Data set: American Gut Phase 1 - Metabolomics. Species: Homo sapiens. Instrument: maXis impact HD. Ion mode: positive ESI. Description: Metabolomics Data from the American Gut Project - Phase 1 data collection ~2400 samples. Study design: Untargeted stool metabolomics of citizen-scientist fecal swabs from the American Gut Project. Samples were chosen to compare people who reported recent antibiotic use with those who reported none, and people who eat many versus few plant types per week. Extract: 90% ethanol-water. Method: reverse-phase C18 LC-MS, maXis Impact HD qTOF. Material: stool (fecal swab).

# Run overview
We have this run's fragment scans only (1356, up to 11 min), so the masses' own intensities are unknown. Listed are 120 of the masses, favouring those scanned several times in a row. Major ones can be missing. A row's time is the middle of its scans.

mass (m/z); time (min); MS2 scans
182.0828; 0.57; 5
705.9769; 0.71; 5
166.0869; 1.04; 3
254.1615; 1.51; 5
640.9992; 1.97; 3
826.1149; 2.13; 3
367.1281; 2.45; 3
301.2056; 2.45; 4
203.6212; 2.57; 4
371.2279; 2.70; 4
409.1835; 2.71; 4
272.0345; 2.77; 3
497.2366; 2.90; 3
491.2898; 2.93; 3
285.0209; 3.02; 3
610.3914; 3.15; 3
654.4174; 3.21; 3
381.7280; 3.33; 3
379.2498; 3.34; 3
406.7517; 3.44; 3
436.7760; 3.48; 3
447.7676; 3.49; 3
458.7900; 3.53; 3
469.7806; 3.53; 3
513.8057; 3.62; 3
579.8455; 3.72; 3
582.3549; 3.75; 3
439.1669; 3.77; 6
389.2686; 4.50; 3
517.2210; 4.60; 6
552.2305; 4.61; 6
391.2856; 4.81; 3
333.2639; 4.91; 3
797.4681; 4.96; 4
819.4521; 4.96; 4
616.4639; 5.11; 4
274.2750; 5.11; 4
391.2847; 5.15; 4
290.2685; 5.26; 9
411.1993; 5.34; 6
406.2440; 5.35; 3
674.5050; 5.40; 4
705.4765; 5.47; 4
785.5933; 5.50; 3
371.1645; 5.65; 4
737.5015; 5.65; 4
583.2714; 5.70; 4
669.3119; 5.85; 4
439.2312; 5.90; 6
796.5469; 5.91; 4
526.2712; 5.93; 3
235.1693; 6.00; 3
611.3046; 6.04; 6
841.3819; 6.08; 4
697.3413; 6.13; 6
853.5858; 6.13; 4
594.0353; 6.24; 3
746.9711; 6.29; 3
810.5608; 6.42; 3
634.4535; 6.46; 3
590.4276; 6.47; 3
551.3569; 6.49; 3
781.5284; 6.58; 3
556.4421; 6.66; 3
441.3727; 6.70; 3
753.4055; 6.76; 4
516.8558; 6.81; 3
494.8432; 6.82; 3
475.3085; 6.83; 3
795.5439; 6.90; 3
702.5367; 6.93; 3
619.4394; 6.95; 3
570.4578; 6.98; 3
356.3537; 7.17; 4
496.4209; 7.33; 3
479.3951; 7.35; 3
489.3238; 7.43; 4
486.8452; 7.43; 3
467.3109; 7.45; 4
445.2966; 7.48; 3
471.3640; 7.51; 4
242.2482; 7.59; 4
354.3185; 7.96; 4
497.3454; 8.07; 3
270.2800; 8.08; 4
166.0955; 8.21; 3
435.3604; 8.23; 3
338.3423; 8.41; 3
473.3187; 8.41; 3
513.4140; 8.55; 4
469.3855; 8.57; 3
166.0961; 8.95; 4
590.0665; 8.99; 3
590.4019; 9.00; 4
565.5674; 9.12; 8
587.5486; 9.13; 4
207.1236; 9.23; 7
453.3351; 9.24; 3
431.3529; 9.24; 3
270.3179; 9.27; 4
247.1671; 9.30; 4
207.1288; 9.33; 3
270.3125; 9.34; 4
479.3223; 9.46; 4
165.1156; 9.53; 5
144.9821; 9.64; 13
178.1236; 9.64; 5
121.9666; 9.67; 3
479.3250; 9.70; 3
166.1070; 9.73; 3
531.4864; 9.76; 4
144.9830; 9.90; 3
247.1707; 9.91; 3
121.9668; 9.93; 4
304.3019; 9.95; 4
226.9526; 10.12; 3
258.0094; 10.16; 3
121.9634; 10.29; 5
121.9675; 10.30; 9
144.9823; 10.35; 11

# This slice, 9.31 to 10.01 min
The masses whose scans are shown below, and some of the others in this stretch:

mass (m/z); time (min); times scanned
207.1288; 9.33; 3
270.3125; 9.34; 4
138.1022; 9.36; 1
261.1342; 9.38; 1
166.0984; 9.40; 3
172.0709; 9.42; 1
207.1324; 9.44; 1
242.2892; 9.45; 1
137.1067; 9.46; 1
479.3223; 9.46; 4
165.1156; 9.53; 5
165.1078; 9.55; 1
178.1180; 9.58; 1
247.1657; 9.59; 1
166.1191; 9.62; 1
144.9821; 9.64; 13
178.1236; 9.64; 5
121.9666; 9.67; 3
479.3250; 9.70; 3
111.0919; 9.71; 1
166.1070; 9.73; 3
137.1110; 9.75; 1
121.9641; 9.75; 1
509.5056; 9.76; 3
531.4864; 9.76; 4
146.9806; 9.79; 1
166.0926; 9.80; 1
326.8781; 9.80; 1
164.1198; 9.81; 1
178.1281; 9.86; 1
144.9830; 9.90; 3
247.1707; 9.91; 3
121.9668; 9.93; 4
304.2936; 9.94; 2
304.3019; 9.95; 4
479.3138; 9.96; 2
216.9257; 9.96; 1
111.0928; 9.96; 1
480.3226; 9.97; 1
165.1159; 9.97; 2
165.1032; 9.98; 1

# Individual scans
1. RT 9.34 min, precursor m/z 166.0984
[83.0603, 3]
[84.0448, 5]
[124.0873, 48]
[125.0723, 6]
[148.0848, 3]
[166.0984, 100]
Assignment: Losses from the precursor: C2H2O to 124.0873. Fragments with one fitting formula: 84.0448 C4H6NO+, 83.0603 C4H7N2+. Candidate ion formulas, none certain: C8H12N3O+ 0.13.

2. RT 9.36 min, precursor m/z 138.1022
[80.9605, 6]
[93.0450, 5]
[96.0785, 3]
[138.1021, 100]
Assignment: Likely formula C7H11N3 ([M+H]+, ion C7H12N3+).

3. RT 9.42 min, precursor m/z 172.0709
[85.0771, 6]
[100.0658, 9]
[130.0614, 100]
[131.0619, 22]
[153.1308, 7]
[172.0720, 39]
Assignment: Likely formula C6H9N3O3 ([M+H]+, ion C6H10N3O3+). This scan alone may not settle the call. Confidence 0.83.
Peak assignments:
  172.0720: precursor
  130.0614: C4H8N3O2+

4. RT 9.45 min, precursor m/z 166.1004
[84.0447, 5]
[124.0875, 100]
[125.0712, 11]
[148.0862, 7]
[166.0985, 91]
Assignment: No confident match or formula.

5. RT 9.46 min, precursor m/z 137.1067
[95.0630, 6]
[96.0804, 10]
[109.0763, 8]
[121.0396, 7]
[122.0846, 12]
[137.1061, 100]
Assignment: The ion is C8H13N2+. Confidence 0.96.
Peak assignments:
  137.1061: precursor
  122.0846: C7H10N2+•
  109.0763: C6H9N2+
  96.0804: C6H10N+

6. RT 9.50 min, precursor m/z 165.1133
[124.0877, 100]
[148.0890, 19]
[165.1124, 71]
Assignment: The ion is C8H13N4+. This scan alone may not settle the call. Confidence 0.96.
Peak assignments:
  165.1124: precursor
  124.0877: C6H10N3+

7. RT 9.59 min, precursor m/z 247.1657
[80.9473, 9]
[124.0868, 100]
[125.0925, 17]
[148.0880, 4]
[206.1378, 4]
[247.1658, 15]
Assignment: The ion is C12H19N6+. This scan alone may not settle the call. Confidence 0.96.
Peak assignments:
  247.1658: precursor
  124.0868: C6H10N3+

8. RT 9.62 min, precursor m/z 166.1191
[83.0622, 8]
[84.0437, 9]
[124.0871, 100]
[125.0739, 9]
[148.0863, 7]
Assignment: No annotation.

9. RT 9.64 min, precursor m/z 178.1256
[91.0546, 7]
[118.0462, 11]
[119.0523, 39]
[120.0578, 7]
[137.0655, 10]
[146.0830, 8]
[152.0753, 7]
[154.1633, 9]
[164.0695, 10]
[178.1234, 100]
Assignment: Losses from the precursor: C3H9N to 119.0523.

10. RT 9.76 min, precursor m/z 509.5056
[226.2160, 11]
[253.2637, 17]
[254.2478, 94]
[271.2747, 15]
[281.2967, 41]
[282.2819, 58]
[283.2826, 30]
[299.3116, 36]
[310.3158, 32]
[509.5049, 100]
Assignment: Ion formula probably C32H65N2O2+. This scan alone may not settle the call.

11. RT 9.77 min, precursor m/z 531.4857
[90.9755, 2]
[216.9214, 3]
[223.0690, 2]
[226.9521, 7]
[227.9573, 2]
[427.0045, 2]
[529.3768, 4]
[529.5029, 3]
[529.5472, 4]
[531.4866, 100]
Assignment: Ion formula probably C32H64N2NaO2+. Another ion of the same compound would help confirm this.

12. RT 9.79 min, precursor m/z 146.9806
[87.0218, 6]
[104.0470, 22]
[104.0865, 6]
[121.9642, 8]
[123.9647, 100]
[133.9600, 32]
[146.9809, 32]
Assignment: Reads as inorganic or metal-containing ion. Confidence 0.80.

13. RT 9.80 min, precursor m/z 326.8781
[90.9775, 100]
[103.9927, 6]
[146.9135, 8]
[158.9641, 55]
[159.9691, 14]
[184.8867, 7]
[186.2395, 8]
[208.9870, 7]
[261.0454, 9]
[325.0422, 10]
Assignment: Likely salt cluster ion: C2H6O6Cl2Na4K+. This scan alone may not settle the call. Confidence 0.84.

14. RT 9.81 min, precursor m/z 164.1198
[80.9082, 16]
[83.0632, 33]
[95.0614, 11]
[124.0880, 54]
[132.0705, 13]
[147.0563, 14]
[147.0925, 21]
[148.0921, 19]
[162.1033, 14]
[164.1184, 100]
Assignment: Losses from the precursor: NH3 to 147.0925.

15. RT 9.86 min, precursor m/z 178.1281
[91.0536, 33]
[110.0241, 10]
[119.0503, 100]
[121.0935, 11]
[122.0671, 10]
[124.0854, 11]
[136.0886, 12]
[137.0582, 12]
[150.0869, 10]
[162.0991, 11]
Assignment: Unknown.

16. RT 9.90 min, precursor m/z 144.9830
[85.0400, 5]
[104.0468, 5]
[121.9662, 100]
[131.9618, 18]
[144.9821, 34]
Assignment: Reads as inorganic or metal-containing ion. Confidence 0.80.

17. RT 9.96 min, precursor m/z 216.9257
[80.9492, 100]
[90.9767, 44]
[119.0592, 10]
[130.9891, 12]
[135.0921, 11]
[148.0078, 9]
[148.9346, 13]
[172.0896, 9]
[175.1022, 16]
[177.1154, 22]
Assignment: Likely salt cluster ion: C2O2ClF3Na3+. Confidence 0.97.

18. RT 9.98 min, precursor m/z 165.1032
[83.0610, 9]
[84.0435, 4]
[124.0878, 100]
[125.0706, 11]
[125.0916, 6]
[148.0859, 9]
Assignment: Fragments with one fitting formula: 83.0610 C4H7N2+. Candidate ion formulas, none certain: C9H13N2O+ 0.17.

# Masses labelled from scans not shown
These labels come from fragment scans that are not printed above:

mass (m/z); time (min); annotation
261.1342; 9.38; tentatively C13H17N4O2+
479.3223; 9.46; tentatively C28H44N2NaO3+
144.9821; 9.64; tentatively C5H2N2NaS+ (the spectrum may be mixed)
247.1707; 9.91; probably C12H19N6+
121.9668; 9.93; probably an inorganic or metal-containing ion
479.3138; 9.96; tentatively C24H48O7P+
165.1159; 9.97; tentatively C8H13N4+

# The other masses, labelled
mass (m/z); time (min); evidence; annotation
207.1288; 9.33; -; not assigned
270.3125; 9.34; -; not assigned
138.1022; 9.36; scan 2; probably C7H11N3 [M+H]+
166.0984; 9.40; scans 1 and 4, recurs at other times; not assigned (perhaps background, or a peak's tail)
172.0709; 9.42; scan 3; probably C6H9N3O3 [M+H]+
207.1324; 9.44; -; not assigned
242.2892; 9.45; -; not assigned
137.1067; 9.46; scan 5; C8H13N2+
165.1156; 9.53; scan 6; probably C8H13N4+
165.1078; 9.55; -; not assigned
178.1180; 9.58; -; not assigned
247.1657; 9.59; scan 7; probably C12H19N6+
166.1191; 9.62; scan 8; not assigned
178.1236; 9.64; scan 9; not assigned
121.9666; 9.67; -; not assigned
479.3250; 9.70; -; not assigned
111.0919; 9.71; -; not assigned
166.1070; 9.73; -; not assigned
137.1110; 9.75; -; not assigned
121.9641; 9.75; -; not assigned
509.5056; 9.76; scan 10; tentatively C32H65N2O2+
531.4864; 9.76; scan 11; tentatively C32H64N2NaO2+
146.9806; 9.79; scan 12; probably an inorganic or metal-containing ion
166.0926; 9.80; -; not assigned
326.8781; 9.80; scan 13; probably a salt cluster ion
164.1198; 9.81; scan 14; not assigned
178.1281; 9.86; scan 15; not assigned
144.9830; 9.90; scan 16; probably an inorganic or metal-containing ion
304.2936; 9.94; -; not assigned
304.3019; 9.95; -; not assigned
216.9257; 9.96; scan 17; probably a salt cluster ion
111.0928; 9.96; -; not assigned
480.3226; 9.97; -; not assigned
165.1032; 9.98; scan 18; not assigned